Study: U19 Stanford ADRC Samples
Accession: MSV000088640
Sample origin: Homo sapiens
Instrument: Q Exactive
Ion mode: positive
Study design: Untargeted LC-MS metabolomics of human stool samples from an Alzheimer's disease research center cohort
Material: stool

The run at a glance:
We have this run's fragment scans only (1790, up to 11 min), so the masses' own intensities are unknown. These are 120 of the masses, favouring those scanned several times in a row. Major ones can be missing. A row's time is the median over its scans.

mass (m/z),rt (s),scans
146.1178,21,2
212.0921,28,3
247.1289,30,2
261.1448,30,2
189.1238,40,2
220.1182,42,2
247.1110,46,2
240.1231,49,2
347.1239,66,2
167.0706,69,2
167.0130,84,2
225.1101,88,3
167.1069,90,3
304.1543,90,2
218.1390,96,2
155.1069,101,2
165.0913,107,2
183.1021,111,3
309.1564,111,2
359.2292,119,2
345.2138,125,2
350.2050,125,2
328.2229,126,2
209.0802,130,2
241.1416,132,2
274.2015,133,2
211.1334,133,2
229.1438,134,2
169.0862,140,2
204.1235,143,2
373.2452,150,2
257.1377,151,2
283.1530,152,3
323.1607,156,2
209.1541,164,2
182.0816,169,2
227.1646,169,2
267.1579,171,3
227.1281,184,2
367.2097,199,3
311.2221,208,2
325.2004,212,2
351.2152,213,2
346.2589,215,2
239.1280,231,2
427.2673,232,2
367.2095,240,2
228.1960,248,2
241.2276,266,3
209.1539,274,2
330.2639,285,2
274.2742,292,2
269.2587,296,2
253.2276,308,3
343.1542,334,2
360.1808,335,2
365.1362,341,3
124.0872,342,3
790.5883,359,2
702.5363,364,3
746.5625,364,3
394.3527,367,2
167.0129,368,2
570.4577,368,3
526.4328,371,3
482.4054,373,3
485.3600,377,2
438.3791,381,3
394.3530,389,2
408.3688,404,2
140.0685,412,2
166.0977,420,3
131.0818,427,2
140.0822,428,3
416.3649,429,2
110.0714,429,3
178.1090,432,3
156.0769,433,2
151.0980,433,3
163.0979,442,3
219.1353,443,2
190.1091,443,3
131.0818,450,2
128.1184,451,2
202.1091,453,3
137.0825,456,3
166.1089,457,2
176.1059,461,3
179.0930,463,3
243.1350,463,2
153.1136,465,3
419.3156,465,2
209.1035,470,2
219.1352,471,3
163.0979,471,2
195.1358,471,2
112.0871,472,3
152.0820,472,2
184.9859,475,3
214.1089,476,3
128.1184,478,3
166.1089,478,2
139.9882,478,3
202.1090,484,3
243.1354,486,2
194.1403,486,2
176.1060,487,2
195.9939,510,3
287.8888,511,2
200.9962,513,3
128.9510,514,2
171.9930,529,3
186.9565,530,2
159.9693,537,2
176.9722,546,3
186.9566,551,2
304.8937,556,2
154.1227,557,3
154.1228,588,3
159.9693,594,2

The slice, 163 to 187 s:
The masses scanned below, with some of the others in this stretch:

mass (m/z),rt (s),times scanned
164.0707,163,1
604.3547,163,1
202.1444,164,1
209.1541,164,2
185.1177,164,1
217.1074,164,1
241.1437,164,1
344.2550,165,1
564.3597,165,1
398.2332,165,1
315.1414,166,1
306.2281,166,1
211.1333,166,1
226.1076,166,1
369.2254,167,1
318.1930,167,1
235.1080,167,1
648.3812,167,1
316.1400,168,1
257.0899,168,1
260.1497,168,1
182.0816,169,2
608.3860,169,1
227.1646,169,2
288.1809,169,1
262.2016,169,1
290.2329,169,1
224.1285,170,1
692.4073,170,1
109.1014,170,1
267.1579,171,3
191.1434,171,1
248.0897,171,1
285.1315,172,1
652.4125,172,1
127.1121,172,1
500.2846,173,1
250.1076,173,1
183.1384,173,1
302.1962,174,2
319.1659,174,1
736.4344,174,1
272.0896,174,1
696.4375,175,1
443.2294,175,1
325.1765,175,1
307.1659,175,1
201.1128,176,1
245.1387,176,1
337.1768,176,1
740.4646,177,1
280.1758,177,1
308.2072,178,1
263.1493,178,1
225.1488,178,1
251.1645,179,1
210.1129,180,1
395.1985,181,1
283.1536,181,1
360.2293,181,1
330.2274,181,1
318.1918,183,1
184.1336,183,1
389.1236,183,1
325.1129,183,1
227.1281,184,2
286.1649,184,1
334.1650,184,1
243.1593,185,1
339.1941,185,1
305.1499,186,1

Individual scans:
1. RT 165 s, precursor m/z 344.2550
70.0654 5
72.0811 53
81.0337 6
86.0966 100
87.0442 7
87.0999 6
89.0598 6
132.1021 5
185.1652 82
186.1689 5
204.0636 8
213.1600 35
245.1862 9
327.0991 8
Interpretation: Ion C17H34N3O4+, likely [M+H]+ of C17H33N3O4; structure open. Class: Polypeptides.
Chance of each structure for C17H33N3O4 [M+H]+:
6% Val-Ile-Ile, CCC(C)C(NC(=O)C(NC(=O)C(N)C(C)C)C(C)CC)C(=O)O
4% Val-Ile-Leu, CCC(C)C(NC(=O)C(N)C(C)C)C(=O)NC(CC(C)C)C(=O)O
3% Val-Leu-Ile, CCC(C)C(NC(=O)C(CC(C)C)NC(=O)C(N)C(C)C)C(=O)O
87% other

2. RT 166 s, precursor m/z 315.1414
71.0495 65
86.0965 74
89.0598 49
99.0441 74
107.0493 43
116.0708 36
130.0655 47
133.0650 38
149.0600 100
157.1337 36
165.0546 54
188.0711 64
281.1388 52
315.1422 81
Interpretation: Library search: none. Candidate ion formulas, none certain: C11H19N6O5+ 0.19. Small ions: 130.0655 C9H8N+, 99.0441 C5H7O2+, 89.0598 C4H9O2+, 86.0965 C5H12N+, 71.0495 C4H7O+. Often a marker: 130.0655 (indole methylene), 89.0598 (polyethylene glycol unit), 86.0965 (leucine or isoleucine immonium); isomers are possible.

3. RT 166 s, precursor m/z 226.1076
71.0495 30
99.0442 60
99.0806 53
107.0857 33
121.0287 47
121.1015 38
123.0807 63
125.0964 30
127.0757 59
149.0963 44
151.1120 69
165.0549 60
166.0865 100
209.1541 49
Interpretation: Ion C11H16NO4+, likely [M+H]+ of C11H15NO4; structure open.

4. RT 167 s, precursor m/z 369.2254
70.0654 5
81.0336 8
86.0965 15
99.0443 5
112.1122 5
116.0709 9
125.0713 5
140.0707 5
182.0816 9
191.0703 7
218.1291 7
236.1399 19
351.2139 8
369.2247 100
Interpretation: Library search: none. Candidate ion formulas, none certain: C16H29N6O4+ 0.75. Top candidate: [M+H]+ of C16H28N6O4. Neutral losses: H2O to 351.2139. Small ions: 116.0709 C5H10NO2+, 112.1122 C7H14N+, 99.0443 C5H7O2+, 86.0965 C5H12N+, 81.0336 C5H5O+. Often a marker: 86.0965 (leucine or isoleucine immonium); isomers are possible.

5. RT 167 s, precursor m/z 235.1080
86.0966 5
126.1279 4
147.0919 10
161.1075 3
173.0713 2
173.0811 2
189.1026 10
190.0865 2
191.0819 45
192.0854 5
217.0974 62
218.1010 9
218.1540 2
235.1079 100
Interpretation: [M+H]+ of C12H14N2O3; best candidate, uncertain: 4-(2-hydroxyethyl)-6,7-dimethyl-1H-quinoxaline-2,3-dione, Cc1cc2[nH]c(=O)c(=O)n(CCO)c2cc1C.
Chance of each structure for C12H14N2O3 [M+H]+:
54% 4-(2-hydroxyethyl)-6,7-dimethyl-1H-quinoxaline-2,3-dione, Cc1cc2[nH]c(=O)c(=O)n(CCO)c2cc1C
46% other

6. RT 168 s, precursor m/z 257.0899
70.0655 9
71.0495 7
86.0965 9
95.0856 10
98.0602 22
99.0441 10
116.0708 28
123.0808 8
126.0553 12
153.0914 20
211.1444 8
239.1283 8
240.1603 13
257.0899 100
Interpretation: Appears at about the same time as scan 5, and the two masses fit one molecule, C12H14N2O3, as [M+H]+ there and [M+Na]+ here. The ion is then C12H14N2NaO3+.

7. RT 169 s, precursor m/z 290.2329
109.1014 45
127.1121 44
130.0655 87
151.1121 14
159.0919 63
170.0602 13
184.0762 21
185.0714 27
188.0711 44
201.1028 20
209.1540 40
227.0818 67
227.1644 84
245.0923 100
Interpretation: Ion C15H32NO4+, likely [M+NH4]+ of C15H28O4; structure open. Some main peaks are unassigned, so the spectrum may be mixed.

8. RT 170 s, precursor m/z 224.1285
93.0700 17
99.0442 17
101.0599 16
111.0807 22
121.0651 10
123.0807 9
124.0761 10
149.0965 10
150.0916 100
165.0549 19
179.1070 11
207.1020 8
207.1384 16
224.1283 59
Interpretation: Composition C12H18NO3+; not identified further.

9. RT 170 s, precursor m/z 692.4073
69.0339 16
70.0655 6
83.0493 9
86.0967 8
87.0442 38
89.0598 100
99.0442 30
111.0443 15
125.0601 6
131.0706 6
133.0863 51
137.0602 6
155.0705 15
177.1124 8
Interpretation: Ion C30H62NO16+, likely [M+NH4]+ of C30H58O16; structure open.

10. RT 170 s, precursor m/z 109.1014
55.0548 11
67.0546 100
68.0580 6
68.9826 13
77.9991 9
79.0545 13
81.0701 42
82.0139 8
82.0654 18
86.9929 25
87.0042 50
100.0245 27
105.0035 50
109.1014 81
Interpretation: Composition C8H13+; not identified further. A better scan would help confirm this.

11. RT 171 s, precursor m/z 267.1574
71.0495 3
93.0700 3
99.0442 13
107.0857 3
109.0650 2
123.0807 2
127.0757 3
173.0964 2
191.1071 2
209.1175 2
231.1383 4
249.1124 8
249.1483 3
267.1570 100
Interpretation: Ion C13H24NaO4+, likely [M+Na]+ of C13H24O4; structure open. Another ion of the same compound would help confirm this.

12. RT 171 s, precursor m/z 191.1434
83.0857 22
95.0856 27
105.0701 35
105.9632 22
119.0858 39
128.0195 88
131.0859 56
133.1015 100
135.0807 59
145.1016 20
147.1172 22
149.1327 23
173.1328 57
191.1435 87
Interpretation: Composition C13H19O+; not identified further.

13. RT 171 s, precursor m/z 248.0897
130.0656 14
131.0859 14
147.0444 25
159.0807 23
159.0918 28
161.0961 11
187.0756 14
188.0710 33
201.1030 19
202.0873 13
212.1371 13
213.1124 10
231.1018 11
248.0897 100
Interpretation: Elutes with scan 3, and the two masses fit one molecule, C11H15NO4, as [M+H]+ there and [M+Na]+ here. [M+Na]+ of C11H15NO4; best candidate, uncertain: Etilevodopa, CCOC(=O)C(N)Cc1ccc(O)c(O)c1.

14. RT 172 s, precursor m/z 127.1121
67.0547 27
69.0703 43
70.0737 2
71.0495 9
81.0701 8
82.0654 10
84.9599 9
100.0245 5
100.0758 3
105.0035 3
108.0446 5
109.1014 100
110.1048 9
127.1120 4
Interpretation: Composition C8H15O+; not identified further.
Chance of each structure for C8H14O [M+H]+:
17% sulcatone, CC(=O)CCC=C(C)C
5% 5-Octen-2-one, CCC=CCCC(C)=O
5% 5-Methyl-5-hepten-2-one, CC=C(C)CCC(C)=O
73% other

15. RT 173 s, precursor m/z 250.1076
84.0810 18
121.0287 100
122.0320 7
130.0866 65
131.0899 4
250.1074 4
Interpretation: Ion C13H16NO4+, likely [M+H]+ of C13H15NO4; structure open.
Chance of each structure for C13H15NO4 [M+H]+:
12% 1-(4-hydroxybenzoyl)piperidine-2-carboxylic acid, O=C(O)C1CCCCN1C(=O)c1ccc(O)cc1
5% 1-(4-hydroxybenzoyl)-2-methylpyrrolidine-2-carboxylic acid, CC1(C(=O)O)CCCN1C(=O)c1ccc(O)cc1
83% other

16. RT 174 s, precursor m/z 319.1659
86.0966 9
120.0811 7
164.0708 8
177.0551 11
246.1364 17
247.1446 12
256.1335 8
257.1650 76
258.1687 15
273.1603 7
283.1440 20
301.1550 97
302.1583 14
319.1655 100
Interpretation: Ion C17H23N2O4+, likely [M+H]+ of C17H22N2O4; structure open.

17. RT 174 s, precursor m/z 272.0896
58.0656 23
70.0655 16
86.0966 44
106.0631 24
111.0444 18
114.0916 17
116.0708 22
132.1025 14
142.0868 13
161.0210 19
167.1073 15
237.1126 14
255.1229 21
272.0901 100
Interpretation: Elutes with scan 15, and the two masses fit one molecule, C13H15NO4, as [M+H]+ there and [M+Na]+ here. So this ion is probably C13H15NNaO4+.

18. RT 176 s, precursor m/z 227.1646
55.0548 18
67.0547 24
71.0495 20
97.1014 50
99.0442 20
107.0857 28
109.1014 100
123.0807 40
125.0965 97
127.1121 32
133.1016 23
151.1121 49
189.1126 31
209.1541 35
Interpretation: Ion C13H23O3+, likely [M+H]+ of C13H22O3; structure open.

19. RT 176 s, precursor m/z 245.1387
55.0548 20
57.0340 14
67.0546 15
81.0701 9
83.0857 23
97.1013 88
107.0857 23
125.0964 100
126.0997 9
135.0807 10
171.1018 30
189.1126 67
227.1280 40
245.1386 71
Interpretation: Composition C12H21O5+; not identified further.

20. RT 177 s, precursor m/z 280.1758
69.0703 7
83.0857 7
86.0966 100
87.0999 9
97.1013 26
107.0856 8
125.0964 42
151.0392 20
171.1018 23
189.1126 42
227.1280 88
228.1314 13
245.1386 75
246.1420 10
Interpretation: Composition C12H26NO6+; not identified further.

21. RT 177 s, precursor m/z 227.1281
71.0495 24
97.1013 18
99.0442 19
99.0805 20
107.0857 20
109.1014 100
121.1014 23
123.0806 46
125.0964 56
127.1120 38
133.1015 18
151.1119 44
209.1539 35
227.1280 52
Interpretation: Composition C12H19O4+; not identified further.

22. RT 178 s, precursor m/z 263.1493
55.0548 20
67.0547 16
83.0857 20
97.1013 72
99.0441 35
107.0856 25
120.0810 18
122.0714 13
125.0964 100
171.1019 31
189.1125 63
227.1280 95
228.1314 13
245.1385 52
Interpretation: [M+H]+ of C12H22O6. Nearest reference: MG 9:1;O2; the fit is partial.

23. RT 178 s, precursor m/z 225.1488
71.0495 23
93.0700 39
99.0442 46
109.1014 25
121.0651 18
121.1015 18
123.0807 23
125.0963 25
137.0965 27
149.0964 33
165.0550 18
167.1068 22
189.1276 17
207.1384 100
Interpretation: Composition C13H21O3+; not identified further.

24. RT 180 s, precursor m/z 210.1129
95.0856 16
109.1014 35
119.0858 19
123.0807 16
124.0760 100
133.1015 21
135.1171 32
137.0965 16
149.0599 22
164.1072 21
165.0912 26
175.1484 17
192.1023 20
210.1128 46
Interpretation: Composition C11H16NO3+; not identified further.

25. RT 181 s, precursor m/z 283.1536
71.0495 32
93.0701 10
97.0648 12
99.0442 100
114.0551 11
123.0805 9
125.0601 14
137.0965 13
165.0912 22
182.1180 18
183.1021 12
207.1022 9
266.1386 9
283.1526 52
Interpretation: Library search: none. No confident formula. Neutral losses: C6H10O4 to 137.0965. Small ions: 137.0965 C9H13O+, 125.0601 C7H9O2+, 99.0442 C5H7O2+, 97.0648 C6H9O+, 71.0495 C4H7O+.

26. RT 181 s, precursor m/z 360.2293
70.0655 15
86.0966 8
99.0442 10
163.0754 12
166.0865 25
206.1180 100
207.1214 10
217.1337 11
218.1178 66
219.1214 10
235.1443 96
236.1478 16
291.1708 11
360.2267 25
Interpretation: Ion formula probably C20H30N3O3+.

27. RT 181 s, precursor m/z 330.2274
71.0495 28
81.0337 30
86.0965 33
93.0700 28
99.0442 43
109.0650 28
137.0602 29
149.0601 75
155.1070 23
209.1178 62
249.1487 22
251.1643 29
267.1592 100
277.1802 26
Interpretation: Ion formula probably C17H32NO5+.

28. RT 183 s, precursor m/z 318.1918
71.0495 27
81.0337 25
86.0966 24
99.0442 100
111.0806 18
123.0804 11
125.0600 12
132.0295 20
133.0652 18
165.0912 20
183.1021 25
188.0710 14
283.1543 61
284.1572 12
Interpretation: Composition C15H28NO6+; not identified further.

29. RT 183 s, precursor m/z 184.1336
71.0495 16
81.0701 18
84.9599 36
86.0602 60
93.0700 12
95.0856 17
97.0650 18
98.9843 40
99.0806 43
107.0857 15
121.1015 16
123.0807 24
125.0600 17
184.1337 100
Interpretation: Composition C10H18NO2+; not identified further.

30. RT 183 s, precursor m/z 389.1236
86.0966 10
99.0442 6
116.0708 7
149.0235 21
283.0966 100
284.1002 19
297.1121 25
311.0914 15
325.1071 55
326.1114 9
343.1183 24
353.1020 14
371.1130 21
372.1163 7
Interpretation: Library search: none. No confident formula. Neutral losses: H2O to 371.1130, 2 H2O to 353.1020, CH2O2 to 343.1183, CH2O2 + H2O to 325.1071. Small ions: 116.0708 C5H10NO2+, 99.0442 C5H7O2+, 86.0966 C5H12N+.

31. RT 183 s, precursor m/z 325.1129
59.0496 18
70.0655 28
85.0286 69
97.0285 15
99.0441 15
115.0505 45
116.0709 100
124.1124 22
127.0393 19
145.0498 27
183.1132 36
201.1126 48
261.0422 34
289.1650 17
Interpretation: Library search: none. No confident formula. Neutral losses: C6H12O6 to 145.0498. Small ions: 145.0498 C6H9O4+, 116.0709 C5H10NO2+, 115.0505 C4H7N2O2+, 85.0286 C4H5O2+, 70.0655 C4H8N+. Often a marker: 70.0655 (proline immonium); isomers are possible.

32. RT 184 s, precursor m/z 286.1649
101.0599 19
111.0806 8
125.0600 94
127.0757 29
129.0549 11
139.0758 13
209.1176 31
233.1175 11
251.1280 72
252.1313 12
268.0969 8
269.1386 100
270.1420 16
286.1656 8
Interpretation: Composition C14H24NO5+; not identified further.

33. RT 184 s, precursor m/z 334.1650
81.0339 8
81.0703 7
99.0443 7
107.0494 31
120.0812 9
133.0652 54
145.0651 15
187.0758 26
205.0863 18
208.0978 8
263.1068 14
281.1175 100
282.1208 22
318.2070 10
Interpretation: Ion C18H24NO5+, likely [M+NH4]+ of C18H20O5; structure open.

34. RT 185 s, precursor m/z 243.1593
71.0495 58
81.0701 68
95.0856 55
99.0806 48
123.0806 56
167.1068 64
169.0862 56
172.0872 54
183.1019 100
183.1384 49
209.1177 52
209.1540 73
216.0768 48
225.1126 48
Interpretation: Level 4: C13H22O4 | [M+H]+.

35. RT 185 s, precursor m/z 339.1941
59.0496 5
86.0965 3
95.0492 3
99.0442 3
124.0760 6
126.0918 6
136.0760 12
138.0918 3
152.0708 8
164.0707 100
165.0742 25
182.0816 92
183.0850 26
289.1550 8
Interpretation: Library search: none. No confident formula. Small ions: 136.0760 C8H10NO+, 126.0918 C7H12NO+, 124.0760 C7H10NO+.

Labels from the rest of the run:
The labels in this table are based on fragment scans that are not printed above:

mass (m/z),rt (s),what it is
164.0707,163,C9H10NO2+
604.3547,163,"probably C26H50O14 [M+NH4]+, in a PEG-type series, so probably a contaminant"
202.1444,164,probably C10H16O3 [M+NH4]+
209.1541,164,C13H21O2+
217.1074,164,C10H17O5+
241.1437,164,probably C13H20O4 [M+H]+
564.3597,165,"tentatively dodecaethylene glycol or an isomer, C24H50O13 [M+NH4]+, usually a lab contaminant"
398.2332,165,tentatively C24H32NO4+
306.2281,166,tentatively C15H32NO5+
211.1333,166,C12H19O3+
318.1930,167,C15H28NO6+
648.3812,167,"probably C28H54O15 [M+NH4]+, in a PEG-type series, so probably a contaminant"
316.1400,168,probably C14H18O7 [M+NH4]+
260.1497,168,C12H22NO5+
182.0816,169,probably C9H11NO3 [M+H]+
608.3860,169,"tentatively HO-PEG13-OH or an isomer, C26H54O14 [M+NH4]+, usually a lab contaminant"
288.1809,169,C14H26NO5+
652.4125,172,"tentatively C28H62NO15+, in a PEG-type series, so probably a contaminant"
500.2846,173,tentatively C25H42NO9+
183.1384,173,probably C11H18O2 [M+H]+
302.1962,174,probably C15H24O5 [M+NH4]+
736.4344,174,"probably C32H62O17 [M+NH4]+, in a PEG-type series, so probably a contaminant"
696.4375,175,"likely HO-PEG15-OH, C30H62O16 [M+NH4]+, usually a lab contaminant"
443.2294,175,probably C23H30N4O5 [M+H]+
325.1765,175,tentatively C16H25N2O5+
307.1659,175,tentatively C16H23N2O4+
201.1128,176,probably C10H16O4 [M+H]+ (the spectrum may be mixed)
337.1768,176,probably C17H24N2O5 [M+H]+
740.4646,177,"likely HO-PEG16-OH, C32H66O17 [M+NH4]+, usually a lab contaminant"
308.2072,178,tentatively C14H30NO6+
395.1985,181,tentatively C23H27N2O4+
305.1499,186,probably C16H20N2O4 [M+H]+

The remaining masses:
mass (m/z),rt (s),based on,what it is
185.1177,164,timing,probably [M+H]+ of the molecule that gives 202.1444 (C10H16O3)
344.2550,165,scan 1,probably C17H33N3O4 [M+H]+
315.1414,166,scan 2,unlabelled
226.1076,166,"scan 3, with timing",probably [M+H]+ of the molecule that gives 248.0897 (tentatively Etilevodopa)
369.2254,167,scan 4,unlabelled
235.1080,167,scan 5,"tentatively 4-(2-hydroxyethyl)-6,7-dimethyl-1H-quinoxaline-2,3-dione, C12H14N2O3 [M+H]+"
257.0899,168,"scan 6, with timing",probably [M+Na]+ of the molecule that gives 235.1080 (C12H14N2O3)
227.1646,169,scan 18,probably C13H22O3 [M+H]+
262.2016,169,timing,probably [M+NH4]+ of the molecule that gives 267.1579 (C13H24O4)
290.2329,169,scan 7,probably C15H28O4 [M+NH4]+ (the spectrum may be mixed)
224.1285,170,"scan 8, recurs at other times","C12H18NO3+ (perhaps background, or a peak's tail)"
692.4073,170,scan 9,"probably C30H58O16 [M+NH4]+, in a PEG-type series, so probably a contaminant"
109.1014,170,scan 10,probably C8H13+
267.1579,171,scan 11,probably C13H24O4 [M+Na]+
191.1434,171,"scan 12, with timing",probably [M+H-2H2O]+ of the molecule that gives 227.1646 (C13H22O3)
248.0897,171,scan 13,"tentatively Etilevodopa, C11H15NO4 [M+Na]+"
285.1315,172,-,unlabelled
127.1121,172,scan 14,C8H15O+
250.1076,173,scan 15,probably C13H15NO4 [M+H]+
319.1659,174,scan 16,probably C17H22N2O4 [M+H]+
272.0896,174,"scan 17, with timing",probably [M+Na]+ of the molecule that gives 250.1076 (C13H15NO4)
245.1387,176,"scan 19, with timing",probably [M+H-H2O]+ of the molecule that gives 263.1493 (tentatively MG 9:1;O2 or an isomer)
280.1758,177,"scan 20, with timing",probably [M+NH4]+ of the molecule that gives 263.1493 (tentatively MG 9:1;O2 or an isomer)
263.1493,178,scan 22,"tentatively MG 9:1;O2 or an isomer, C12H22O6 [M+H]+"
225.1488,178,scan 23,C13H21O3+
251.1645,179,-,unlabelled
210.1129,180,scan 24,C11H16NO3+
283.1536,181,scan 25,unlabelled
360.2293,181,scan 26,tentatively C20H30N3O3+
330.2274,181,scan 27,tentatively C17H32NO5+
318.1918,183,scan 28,C15H28NO6+
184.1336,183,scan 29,C10H18NO2+
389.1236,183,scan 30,unlabelled
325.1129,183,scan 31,unlabelled
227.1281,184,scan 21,C12H19O4+
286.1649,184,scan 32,C14H24NO5+
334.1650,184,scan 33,probably C18H20O5 [M+NH4]+
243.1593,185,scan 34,probably C13H22O4 [M+H]+
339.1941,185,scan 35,unlabelled

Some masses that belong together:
- At 164 s, 2 masses probably come from one molecule, C10H16O3: 202.1444 [M+NH4]+ and 185.1177 [M+H]+.
- At 167 s, 2 masses probably come from one molecule, tentatively 4-(2-hydroxyethyl)-6,7-dimethyl-1H-quinoxaline-2,3-dione (C12H14N2O3): 235.1080 [M+H]+ and 257.0899 [M+Na]+.
- At 169 s, 2 masses probably come from one molecule, C13H22O3: 227.1646 [M+H]+ and 191.1434 [M+H-2H2O]+.
- At 171 s, 2 masses probably come from one molecule, C13H24O4: 267.1579 [M+Na]+ and 262.2016 [M+NH4]+.
- At 171 s, 2 masses probably come from one molecule, tentatively Etilevodopa (C11H15NO4): 248.0897 [M+Na]+ and 226.1076 [M+H]+.
- At 173 s, 2 masses probably come from one molecule, C13H15NO4: 250.1076 [M+H]+ and 272.0896 [M+Na]+.
- At 178 s, 3 masses probably come from one molecule, tentatively MG 9:1;O2 or an isomer (C12H22O6): 263.1493 [M+H]+, 280.1758 [M+NH4]+ and 245.1387 [M+H-H2O]+.